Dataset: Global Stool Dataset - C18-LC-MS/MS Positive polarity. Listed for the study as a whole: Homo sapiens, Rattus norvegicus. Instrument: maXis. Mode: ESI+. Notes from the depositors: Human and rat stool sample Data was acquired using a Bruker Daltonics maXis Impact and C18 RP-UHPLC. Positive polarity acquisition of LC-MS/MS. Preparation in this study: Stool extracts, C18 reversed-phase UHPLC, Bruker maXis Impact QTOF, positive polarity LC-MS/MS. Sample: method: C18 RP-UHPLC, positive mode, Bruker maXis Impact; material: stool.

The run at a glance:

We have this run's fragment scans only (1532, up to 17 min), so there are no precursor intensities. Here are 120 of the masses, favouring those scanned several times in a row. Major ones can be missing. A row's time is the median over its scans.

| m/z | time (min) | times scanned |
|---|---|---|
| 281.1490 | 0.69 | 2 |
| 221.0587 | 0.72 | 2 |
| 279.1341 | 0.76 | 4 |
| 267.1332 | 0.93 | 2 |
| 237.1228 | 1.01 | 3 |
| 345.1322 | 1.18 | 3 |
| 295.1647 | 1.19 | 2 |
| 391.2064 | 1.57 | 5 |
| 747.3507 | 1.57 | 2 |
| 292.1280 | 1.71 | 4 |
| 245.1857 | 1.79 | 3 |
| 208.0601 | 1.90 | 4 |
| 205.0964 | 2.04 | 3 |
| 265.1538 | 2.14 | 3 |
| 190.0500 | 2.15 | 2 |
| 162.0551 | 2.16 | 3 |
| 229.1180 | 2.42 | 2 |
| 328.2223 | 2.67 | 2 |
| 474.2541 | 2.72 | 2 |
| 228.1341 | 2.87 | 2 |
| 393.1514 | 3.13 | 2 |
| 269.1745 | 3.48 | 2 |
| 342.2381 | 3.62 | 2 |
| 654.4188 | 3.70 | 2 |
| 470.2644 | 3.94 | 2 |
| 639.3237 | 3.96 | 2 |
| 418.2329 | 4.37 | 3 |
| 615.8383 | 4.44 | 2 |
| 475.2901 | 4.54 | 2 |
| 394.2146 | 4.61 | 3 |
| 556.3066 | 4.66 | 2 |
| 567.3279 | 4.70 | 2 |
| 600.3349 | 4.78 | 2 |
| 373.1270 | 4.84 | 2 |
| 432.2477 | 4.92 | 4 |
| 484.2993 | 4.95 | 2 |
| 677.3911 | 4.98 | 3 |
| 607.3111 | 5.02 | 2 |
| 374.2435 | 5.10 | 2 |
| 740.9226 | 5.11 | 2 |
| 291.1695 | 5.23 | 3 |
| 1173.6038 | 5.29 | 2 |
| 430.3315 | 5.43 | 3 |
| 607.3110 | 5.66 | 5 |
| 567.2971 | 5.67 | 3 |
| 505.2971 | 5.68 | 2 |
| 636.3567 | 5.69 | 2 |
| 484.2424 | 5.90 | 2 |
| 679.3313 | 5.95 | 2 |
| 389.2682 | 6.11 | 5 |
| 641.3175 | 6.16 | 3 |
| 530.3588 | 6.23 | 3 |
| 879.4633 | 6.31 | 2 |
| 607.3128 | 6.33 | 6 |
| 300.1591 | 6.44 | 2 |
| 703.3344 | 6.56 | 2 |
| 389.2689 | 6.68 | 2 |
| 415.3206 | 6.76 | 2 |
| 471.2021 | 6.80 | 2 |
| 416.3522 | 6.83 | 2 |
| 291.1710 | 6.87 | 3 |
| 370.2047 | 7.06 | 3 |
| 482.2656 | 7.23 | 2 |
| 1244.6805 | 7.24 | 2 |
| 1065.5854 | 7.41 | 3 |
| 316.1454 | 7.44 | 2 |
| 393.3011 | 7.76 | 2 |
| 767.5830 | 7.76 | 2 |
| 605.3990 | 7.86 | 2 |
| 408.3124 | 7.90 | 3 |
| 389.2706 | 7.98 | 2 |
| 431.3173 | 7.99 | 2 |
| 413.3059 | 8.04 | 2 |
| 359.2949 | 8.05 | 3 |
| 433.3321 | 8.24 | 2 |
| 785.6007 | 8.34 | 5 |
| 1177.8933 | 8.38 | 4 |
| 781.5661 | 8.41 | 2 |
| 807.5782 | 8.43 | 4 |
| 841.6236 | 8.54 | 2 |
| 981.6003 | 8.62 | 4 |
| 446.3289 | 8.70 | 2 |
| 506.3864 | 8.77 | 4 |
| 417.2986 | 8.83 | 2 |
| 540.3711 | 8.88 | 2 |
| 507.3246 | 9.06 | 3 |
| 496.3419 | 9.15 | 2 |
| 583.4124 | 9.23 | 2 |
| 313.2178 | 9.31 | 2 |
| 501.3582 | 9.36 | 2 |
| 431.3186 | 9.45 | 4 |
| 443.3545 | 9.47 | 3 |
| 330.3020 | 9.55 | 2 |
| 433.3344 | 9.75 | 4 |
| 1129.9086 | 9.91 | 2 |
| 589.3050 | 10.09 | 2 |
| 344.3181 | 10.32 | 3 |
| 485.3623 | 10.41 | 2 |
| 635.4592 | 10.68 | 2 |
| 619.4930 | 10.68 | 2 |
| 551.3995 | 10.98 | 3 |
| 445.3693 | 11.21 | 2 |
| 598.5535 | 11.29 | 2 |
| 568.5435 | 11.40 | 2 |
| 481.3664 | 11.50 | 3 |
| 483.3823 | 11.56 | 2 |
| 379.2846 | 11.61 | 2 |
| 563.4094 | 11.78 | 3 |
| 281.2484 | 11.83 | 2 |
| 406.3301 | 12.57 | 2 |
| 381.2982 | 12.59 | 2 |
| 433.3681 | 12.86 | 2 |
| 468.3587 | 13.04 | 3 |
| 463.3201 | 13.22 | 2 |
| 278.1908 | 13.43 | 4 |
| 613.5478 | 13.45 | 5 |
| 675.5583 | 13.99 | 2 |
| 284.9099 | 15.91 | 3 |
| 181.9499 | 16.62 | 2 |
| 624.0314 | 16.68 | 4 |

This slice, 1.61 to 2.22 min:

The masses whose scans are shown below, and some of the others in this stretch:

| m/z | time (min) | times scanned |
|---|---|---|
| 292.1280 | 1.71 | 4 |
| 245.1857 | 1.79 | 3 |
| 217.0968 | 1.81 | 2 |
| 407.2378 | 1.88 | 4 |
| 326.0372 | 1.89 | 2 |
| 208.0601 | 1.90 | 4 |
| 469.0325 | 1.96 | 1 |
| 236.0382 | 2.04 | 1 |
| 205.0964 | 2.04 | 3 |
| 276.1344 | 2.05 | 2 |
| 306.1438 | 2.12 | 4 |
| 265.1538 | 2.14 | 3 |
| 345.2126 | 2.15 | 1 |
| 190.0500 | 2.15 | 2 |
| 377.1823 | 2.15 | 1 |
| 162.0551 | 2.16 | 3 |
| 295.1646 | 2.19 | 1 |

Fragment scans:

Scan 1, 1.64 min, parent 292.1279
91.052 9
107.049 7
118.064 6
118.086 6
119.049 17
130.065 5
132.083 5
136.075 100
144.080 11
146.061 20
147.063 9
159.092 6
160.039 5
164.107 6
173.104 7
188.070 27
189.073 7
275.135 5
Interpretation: Best ion formula, uncertain: C14H18N3O4+. Class: Carboxylic acids and derivatives. This scan alone may not settle the call.
Fragment ions: m/z 91.052 C7H7+; m/z 107.049 C7H7O+; m/z 118.064 C8H8N+; m/z 118.086 C5H12NO2+; m/z 119.049 C8H7O+; m/z 130.065 C9H8N+; m/z 136.075 C8H10NO+; m/z 144.080 C10H10N+; m/z 146.061 C9H8NO+; m/z 159.092 C10H11N2+; m/z 160.039 C9H6NO2+; m/z 164.107 C10H14NO+; m/z 188.070 C11H10NO2+

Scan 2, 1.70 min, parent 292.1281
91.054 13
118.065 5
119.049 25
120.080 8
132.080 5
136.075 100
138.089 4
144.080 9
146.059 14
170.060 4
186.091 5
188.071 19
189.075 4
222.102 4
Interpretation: The ion is C14H18N3O4+. Class: Carboxylic acids and derivatives.
Fragment ions: m/z 91.054 C7H7+; m/z 118.065 C8H8N+; m/z 119.049 C8H7O+; m/z 120.080 C8H10N+; m/z 132.080 C9H10N+; m/z 136.075 C8H10NO+; m/z 138.089 C3H12N3O3+; m/z 144.080 C10H10N+; m/z 146.059 C9H8NO+; m/z 170.060 C11H8NO+; m/z 186.091 C12H12NO+; m/z 188.071 C11H10NO2+

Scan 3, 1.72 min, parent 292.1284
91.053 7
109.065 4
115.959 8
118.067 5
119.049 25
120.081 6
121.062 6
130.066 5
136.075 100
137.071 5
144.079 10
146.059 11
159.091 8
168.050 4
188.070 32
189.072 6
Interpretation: The ion is C14H18N3O4+. Class: Carboxylic acids and derivatives. This scan alone may not settle the call.
Fragment ions: m/z 91.053 C7H7+; m/z 109.065 C7H9O+; m/z 118.067 C8H8N+; m/z 119.049 C8H7O+; m/z 120.081 C8H10N+; m/z 121.062 C3H9N2O3+; m/z 130.066 C9H8N+; m/z 136.075 C8H10NO+; m/z 137.071 C7H9N2O+; m/z 144.079 C10H10N+; m/z 146.059 C9H8NO+; m/z 159.091 C10H11N2+; m/z 188.070 C11H10NO2+

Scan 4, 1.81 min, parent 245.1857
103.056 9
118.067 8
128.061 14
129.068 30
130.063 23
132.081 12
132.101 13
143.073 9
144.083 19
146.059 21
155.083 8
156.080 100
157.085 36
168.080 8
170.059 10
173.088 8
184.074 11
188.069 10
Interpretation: Ranked ion formulas (unconfirmed): C12H25N2O3+, score 0.25.

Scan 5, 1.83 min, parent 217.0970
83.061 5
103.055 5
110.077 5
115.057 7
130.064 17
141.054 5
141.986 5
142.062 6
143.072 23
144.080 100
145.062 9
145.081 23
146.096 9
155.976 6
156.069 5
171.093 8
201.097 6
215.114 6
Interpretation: The ion is C12H13N2O2+. Class: Indoles and derivatives.
Chance of each structure for C12H12N2O2 [M+H]+: 2-[4-(4-methylphenyl)-1H-imidazol-5-yl]acetic acid, Cc1ccc(-c2nc[nH]c2CC(=O)O)cc1, p=7%; N-[2-(1H-indol-3-yl)ethyl]-2-oxoacetamide, O=CC(=O)NCCc1c[nH]c2ccccc12, p=4%; not listed, p=89%
Fragment ions: m/z 83.061 C4H7N2+; m/z 103.055 C8H7+; m/z 130.064 C9H8N+ loss of C3H5NO2; m/z 144.080 C10H10N+ loss of C2H3NO2; m/z 146.096 C10H12N+ loss of C2HNO2; m/z 171.093 C11H11N2+ loss of CH2O2

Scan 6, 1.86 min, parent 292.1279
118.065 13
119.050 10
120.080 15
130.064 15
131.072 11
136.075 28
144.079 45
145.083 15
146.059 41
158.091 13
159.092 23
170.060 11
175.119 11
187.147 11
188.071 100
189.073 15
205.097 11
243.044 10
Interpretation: Best ion formula, uncertain: C14H18N3O4+. This scan alone may not settle the call.
Chance of each structure for C14H17N3O4 [M+H]+: NC(CO)C(=O)NC(Cc1c[nH]c2ccccc12)C(=O)O, p=16%; not listed, p=84%
Fragment ions: m/z 118.065 C8H8N+; m/z 119.050 C8H7O+; m/z 120.080 C8H10N+; m/z 130.064 C9H8N+; m/z 131.072 C6H11O3+; m/z 136.075 C8H10NO+; m/z 146.059 C9H8NO+; m/z 158.091 C6H12N3O2+; m/z 159.092 C10H11N2+; m/z 170.060 C11H8NO+; m/z 188.071 C11H10NO2+; m/z 205.097 C11H13N2O2+ loss of C3H5NO2

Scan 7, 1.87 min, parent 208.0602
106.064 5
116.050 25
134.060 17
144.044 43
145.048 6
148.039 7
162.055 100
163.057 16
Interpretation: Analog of 2-oxo-1,2,3,4-tetrahydroquinoline-4-carboxylic acid (O=C1CC(C(=O)O)c2ccccc2N1); mass difference +15.9949, +O. Likely C10H9NO4, observed as [M+H]+. The link is tentative.
Fragment ions: m/z 134.060 C8H8NO+ loss of C2H2O3; m/z 144.044 C9H6NO+ loss of CH2O2 + H2O; m/z 148.039 C8H6NO2+ loss of C2H4O2; m/z 162.055 C9H8NO2+ loss of CH2O2

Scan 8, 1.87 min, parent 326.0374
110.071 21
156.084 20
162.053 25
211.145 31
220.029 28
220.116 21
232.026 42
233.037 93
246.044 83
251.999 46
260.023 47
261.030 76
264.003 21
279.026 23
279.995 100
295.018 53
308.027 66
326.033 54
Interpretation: Ranked ion formulas (unconfirmed): C10H16NO7S2+, score 0.25. Neutral losses: H2O to 308.027, C2H6O to 279.995.

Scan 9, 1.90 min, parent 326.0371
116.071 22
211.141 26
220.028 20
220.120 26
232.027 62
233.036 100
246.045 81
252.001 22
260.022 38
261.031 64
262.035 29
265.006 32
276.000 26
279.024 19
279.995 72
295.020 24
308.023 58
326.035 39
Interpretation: Likely Urothion, CSc1c(C(O)CO)sc2nc3nc(N)[nH]c(=O)c3nc12 (C11H11N5O3S2, [M+H]+). Class: Pteridines and derivatives.
Chance of each structure for C11H11N5O3S2 [M+H]+: Urothion, CSc1c(C(O)CO)sc2nc3nc(N)[nH]c(=O)c3nc12, p=74%; not listed, p=26%
Fragment ions: m/z 220.028 C8H6N5OS+; m/z 232.027 C9H6N5OS+ loss of C2H6O2S; m/z 246.045 C10H8N5OS+ loss of CH4O2S; m/z 252.001 C8H6N5OS2+ loss of C3H6O2; m/z 260.022 C10H6N5O2S+; m/z 276.000 C10H6N5OS2+; m/z 279.995 C9H6N5O2S2+ loss of C2H6O; m/z 326.035 C11H12N5O3S2+ (precursor)

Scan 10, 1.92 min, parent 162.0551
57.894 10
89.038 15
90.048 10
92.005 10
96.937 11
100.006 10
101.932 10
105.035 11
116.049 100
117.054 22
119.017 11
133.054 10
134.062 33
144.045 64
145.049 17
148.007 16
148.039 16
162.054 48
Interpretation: Likely formula C9H7NO2 ([M+H]+, ion C9H8NO2+). This scan alone may not settle the call.
Chance of each structure for C9H7NO2 [M+H]+: Jineol, Oc1cnc2c(O)cccc2c1, p=10%; 4,6-Dihydroxyquinoline, O=c1cc[nH]c2ccc(O)cc12, p=5%; 5-hydroxy-1H-quinolin-4-one, O=c1cc[nH]c2cccc(O)c12, p=4%; not listed, p=81%
Fragment ions: m/z 89.038 C7H5+ loss of C2H3NO2; m/z 116.049 C8H6N+ loss of CH2O2; m/z 134.062 C8H8NO+ loss of CO; m/z 144.045 C9H6NO+ loss of H2O; m/z 148.039 C8H6NO2+ loss of CH2; m/z 162.054 C9H8NO2+ (precursor)

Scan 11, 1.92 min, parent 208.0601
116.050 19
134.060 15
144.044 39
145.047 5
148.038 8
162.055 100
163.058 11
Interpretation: Likely formula C10H9NO4 ([M+H]+, ion C10H10NO4+). Class: Indoles and derivatives.
Chance of each structure for C10H9NO4 [M+H]+: 2-(7-hydroxy-2-oxo-1,3-dihydroindol-3-yl)acetic acid, O=C(O)CC1C(=O)Nc2c(O)cccc21, p=14%; 2-(6-hydroxy-2-oxo-1,3-dihydroindol-3-yl)acetic acid, O=C(O)CC1C(=O)Nc2cc(O)ccc21, p=5%; 2-(5-hydroxy-2-oxo-1,3-dihydroindol-3-yl)acetic acid, O=C(O)CC1C(=O)Nc2ccc(O)cc21 (in silico), p=3%; not listed, p=78%
Fragment ions: m/z 116.050 C8H6N+ loss of C2H4O4; m/z 134.060 C8H8NO+ loss of C2H2O3; m/z 144.044 C9H6NO+ loss of CH2O2 + H2O; m/z 148.038 C8H6NO2+ loss of C2H4O2; m/z 162.055 C9H8NO2+ loss of CH2O2

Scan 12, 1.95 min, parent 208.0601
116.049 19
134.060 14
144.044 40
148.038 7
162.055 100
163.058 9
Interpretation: Likely formula C10H9NO4 ([M+H]+, ion C10H10NO4+). Class: Indoles and derivatives.
Chance of each structure for C10H9NO4 [M+H]+: 2-(7-hydroxy-2-oxo-1,3-dihydroindol-3-yl)acetic acid, O=C(O)CC1C(=O)Nc2c(O)cccc21, p=14%; 2-(6-hydroxy-2-oxo-1,3-dihydroindol-3-yl)acetic acid, O=C(O)CC1C(=O)Nc2cc(O)ccc21, p=5%; 2-(5-hydroxy-2-oxo-1,3-dihydroindol-3-yl)acetic acid, O=C(O)CC1C(=O)Nc2ccc(O)cc21 (in silico), p=3%; not listed, p=78%
Fragment ions: m/z 116.049 C8H6N+ loss of C2H4O4; m/z 134.060 C8H8NO+ loss of C2H2O3; m/z 144.044 C9H6NO+ loss of CH2O2 + H2O; m/z 148.038 C8H6NO2+ loss of C2H4O2; m/z 162.055 C9H8NO2+ loss of CH2O2

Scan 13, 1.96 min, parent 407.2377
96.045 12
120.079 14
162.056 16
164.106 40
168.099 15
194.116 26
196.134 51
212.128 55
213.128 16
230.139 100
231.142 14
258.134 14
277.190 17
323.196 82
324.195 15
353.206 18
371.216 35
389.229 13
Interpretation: Neutral losses: H2O to 389.229, 2 H2O to 371.216, 3 H2O to 353.206.

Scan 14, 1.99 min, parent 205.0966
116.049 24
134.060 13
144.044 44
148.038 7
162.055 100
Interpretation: Likely formula C11H12N2O2 ([M+H]+, ion C11H13N2O2+).
Fragment ions: m/z 116.049 C8H6N+ loss of C3H7NO2; m/z 134.060 C8H8NO+ loss of C3H5NO; m/z 144.044 C9H6NO+ loss of C2H7NO; m/z 148.038 C8H6NO2+ loss of C3H7N; m/z 162.055 C9H8NO2+ loss of C2H5N

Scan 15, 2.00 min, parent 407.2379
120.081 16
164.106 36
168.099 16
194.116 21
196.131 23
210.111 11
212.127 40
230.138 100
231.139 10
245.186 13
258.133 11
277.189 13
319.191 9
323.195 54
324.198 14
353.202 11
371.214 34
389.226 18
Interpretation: Neutral losses: H2O to 389.226, 2 H2O to 371.214, 3 H2O to 353.202, C6H10O5 to 245.186.

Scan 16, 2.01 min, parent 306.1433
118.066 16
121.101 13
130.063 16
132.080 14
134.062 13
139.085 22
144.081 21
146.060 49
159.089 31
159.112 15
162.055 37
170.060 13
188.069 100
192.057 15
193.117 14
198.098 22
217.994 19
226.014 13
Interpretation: Best ion formula, uncertain: C15H20N3O4+. This scan alone may not settle the call.
Fragment ions: m/z 118.066 C8H8N+; m/z 121.101 C9H13+; m/z 132.080 C9H10N+; m/z 134.062 C8H8NO+; m/z 139.085 C7H11N2O+; m/z 144.081 C10H10N+; m/z 146.060 C9H8NO+; m/z 159.112 C7H15N2O2+; m/z 162.055 C9H8NO2+; m/z 170.060 C11H8NO+; m/z 188.069 C11H10NO2+

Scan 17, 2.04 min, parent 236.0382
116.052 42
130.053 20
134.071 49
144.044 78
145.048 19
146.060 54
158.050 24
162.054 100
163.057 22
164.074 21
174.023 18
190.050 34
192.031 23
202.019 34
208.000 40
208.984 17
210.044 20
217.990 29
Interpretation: Ranked ion formulas (unconfirmed): C11H10NO3S+, score 0.45.

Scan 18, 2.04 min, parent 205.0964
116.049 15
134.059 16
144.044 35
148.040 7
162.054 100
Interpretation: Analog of Batoprazine (O=c1ccc2cccc(N3CCNCC3)c2o1); mass difference -26.0157, -C2H2. Likely C11H12N2O2, observed as [M+H]+. The scaffold is a hypothesis.
Fragment ions: m/z 134.059 C8H8NO+ loss of C3H5NO; m/z 144.044 C9H6NO+ loss of C2H7NO; m/z 148.040 C8H6NO2+ loss of C3H7N; m/z 162.054 C9H8NO2+ loss of C2H5N

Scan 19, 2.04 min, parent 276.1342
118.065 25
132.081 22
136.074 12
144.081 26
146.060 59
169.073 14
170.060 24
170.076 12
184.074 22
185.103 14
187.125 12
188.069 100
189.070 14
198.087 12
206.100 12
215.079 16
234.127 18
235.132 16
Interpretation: Tentatively Alanyl-tryptophan, CC(N)C(=O)NC(Cc1c[nH]c2ccccc12)C(=O)O or a related isomer (C14H17N3O3, [M+H]+).
Chance of each structure for C14H17N3O3 [M+H]+: Alanyl-tryptophan, CC(N)C(=O)NC(Cc1c[nH]c2ccccc12)C(=O)O, p=40%; tryptophylalanine, CC(NC(=O)C(N)Cc1c[nH]c2ccccc12)C(=O)O, p=6%; 2-(3-aminopropanoylamino)-3-(1H-indol-3-yl)propanoic acid, NCCC(=O)NC(Cc1c[nH]c2ccccc12)C(=O)O (in silico), p=3%; not listed, p=51%
Fragment ions: m/z 118.065 C8H8N+; m/z 132.081 C9H10N+; m/z 136.074 C8H10NO+; m/z 144.081 C10H10N+; m/z 146.060 C9H8NO+; m/z 170.060 C11H8NO+; m/z 188.069 C11H10NO2+ loss of C3H8N2O; m/z 198.087 C8H12N3O3+ loss of C6H6

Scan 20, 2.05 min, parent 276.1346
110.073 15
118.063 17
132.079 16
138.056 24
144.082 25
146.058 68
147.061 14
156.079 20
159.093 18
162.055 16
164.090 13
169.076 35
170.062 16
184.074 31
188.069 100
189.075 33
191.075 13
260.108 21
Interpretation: Ranked ion formulas (unconfirmed): C14H18N3O3+, score 0.59. Top candidate: [M+H]+ of C14H17N3O3. Assuming C14H18N3O3+: peaks explained: 188.069 C11H10NO2+, 169.076 C11H9N2+, 162.055 C9H8NO2+, 159.093 C10H11N2+, 156.079 C11H10N+, 146.058 C9H8NO+, 144.082 C10H10N+, 138.056 C7H8NO2+.

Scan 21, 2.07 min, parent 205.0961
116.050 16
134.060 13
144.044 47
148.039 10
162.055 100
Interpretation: Likely formula C11H12N2O2 ([M+H]+, ion C11H13N2O2+).
Fragment ions: m/z 116.050 C8H6N+ loss of C3H7NO2; m/z 134.060 C8H8NO+ loss of C3H5NO; m/z 144.044 C9H6NO+ loss of C2H7NO; m/z 148.039 C8H6NO2+ loss of C3H7N; m/z 162.055 C9H8NO2+ loss of C2H5N

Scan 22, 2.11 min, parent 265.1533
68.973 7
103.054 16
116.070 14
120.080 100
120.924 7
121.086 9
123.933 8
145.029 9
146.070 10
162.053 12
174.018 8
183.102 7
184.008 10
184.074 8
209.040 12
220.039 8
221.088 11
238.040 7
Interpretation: Tentatively Feruloylputrescine, COc1cc(C=CC(=O)NCCCCN)ccc1O or a related isomer (C14H20N2O3, [M+H]+). This scan alone may not settle the call.
Chance of each structure for C14H20N2O3 [M+H]+: Feruloylputrescine, COc1cc(C=CC(=O)NCCCCN)ccc1O, p=36%; COc1ccc(C=CC(=O)NCCCCN)cc1O, p=12%; not listed, p=52%
Fragment ions: m/z 103.054 C8H7+; m/z 116.070 C5H10NO2+; m/z 120.080 C8H10N+; m/z 145.029 C9H5O2+; m/z 162.053 C9H8NO2+; m/z 183.102 C10H15O3+ loss of C4H6N2

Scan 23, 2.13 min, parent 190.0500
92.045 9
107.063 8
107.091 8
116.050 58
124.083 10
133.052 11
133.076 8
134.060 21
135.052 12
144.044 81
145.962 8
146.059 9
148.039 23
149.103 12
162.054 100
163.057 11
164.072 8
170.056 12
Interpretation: Likely formula C10H7NO3 ([M+H]+, ion C10H8NO3+).
Fragment ions: m/z 116.050 C8H6N+ loss of C2H2O3; m/z 134.060 C8H8NO+ loss of C2O2; m/z 144.044 C9H6NO+ loss of CH2O2; m/z 146.059 C9H8NO+ loss of CO2; m/z 148.039 C8H6NO2+ loss of C2H2O; m/z 162.054 C9H8NO2+ loss of CO

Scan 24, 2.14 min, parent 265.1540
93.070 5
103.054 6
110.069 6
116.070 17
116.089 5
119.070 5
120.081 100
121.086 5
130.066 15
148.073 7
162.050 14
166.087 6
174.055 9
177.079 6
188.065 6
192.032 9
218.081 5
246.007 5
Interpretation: Best ion formula, uncertain: C14H21N2O3+. Class: Carboxylic acids and derivatives.
Fragment ions: m/z 93.070 C7H9+; m/z 103.054 C8H7+; m/z 116.070 C5H10NO2+; m/z 119.070 C5H11O3+; m/z 120.081 C8H10N+; m/z 130.066 C9H8N+; m/z 166.087 C9H12NO2+ loss of C5H9NO

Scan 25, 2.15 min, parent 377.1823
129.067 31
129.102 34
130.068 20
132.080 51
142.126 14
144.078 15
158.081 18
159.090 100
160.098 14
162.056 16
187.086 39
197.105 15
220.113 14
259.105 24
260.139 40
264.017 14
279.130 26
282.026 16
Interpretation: Tentatively CC(NC(=O)C(Cc1c[nH]c2ccccc12)NC(=O)C(N)C(C)O)C(=O)O or a related isomer (C18H24N4O5, [M+H]+). This scan alone may not settle the call.
Chance of each structure for C18H24N4O5 [M+H]+: CC(NC(=O)C(Cc1c[nH]c2ccccc12)NC(=O)C(N)C(C)O)C(=O)O, p=30%; not listed, p=70%
Fragment ions: m/z 129.067 C5H9N2O2+; m/z 129.102 C6H13N2O+; m/z 132.080 C9H10N+; m/z 158.081 C7H12NO3+; m/z 159.090 C10H11N2+; m/z 160.098 C7H14NO3+; m/z 162.056 C9H8NO2+; m/z 187.086 C11H11N2O+; m/z 197.105 C8H13N4O2+; m/z 220.113 C16H14N+; m/z 260.139 C14H18N3O2+

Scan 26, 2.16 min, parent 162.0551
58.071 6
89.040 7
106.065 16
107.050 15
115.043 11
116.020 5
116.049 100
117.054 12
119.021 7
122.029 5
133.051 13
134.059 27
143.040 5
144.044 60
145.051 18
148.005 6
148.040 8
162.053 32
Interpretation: The ion is C9H8NO2+. Class: Quinolines and derivatives.
Fragment ions: m/z 89.040 C7H5+ loss of C2H3NO2; m/z 106.065 C7H8N+ loss of C2O2; m/z 107.050 C7H7O+ loss of C2HNO; m/z 116.049 C8H6N+ loss of CH2O2; m/z 134.059 C8H8NO+ loss of CO; m/z 144.044 C9H6NO+ loss of H2O; m/z 148.040 C8H6NO2+ loss of CH2; m/z 162.053 C9H8NO2+ (precursor)

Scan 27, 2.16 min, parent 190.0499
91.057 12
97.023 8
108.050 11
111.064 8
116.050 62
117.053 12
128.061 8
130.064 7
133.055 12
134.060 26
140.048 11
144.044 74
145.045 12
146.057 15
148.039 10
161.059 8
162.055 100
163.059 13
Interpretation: Likely formula C10H7NO3 ([M+H]+, ion C10H8NO3+).
Fragment ions: m/z 116.050 C8H6N+ loss of C2H2O3; m/z 134.060 C8H8NO+ loss of C2O2; m/z 144.044 C9H6NO+ loss of CH2O2; m/z 148.039 C8H6NO2+ loss of C2H2O; m/z 162.055 C9H8NO2+ loss of CO

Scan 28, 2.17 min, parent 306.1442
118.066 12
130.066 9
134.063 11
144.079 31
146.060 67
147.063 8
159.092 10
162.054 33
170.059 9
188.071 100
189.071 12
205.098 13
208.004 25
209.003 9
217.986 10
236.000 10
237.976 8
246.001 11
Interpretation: Best ion formula, uncertain: C15H20N3O4+. Class: Carboxylic acids and derivatives.
Fragment ions: m/z 118.066 C8H8N+; m/z 130.066 C9H8N+; m/z 144.079 C10H10N+; m/z 146.060 C9H8NO+; m/z 159.092 C10H11N2+; m/z 162.054 C9H8NO2+; m/z 170.059 C11H8NO+; m/z 188.071 C11H10NO2+; m/z 205.098 C11H13N2O2+

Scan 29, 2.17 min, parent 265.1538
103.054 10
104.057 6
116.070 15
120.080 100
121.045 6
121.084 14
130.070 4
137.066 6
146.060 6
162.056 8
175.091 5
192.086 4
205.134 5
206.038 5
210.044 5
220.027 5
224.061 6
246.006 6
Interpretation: Likely formula C14H20N2O3 ([M+H]+, ion C14H21N2O3+). Class: Carboxylic acids and derivatives.
Fragment ions: m/z 103.054 C8H7+; m/z 116.070 C5H10NO2+; m/z 120.080 C8H10N+; m/z 146.060 C9H8NO+; m/z 162.056 C9H8NO2+; m/z 205.134 C12H17N2O+ loss of C2H4O2

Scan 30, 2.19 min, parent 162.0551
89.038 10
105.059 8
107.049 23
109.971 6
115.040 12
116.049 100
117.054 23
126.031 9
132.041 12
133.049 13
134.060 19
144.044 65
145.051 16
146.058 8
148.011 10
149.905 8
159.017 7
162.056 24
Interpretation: Likely formula C9H7NO2 ([M+H]+, ion C9H8NO2+).
Chance of each structure for C9H7NO2 [M+H]+: Quinoline-4,8-diol, Oc1ccnc2c(O)cccc12, p=7%; 2,8-Quinolinediol, O=c1ccc2cccc(O)c2[nH]1, p=6%; quinoline-2,6-diol, Oc1ccc2nc(O)ccc2c1, p=5%; not listed, p=82%
Fragment ions: m/z 89.038 C7H5+ loss of C2H3NO2; m/z 107.049 C7H7O+ loss of C2HNO; m/z 116.049 C8H6N+ loss of CH2O2; m/z 134.060 C8H8NO+ loss of CO; m/z 144.044 C9H6NO+ loss of H2O; m/z 162.056 C9H8NO2+ (precursor)

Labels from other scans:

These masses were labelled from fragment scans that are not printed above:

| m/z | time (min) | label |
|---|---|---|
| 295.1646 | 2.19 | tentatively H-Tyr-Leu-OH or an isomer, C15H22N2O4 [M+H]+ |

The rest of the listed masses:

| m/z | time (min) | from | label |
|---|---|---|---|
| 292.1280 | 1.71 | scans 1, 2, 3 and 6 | tentatively C14H18N3O4+ |
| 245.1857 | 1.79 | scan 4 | unknown |
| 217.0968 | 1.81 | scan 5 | C12H13N2O2+ |
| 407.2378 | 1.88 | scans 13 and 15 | unknown |
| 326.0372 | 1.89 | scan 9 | likely Urothion, C11H11N5O3S2 [M+H]+ |
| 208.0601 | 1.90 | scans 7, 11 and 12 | probably C10H9NO4 [M+H]+ |
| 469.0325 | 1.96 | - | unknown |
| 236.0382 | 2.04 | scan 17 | unknown |
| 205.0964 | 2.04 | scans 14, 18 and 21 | probably C11H12N2O2 [M+H]+ |
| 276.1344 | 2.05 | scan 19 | tentatively Alanyl-tryptophan or an isomer, C14H17N3O3 [M+H]+ |
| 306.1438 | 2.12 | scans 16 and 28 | tentatively C15H20N3O4+ |
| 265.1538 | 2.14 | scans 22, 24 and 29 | tentatively Feruloylputrescine or an isomer, C14H20N2O3 [M+H]+ |
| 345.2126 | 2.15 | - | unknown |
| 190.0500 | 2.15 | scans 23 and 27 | probably C10H7NO3 [M+H]+ |
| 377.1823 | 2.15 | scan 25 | tentatively CC(NC(=O)C(Cc1c[nH]c2ccccc12)NC(=O)C(N)C(C)O)C(=O)O or an isomer, C18H24N4O5 [M+H]+ |
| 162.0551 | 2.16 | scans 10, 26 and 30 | probably C9H7NO2 [M+H]+ |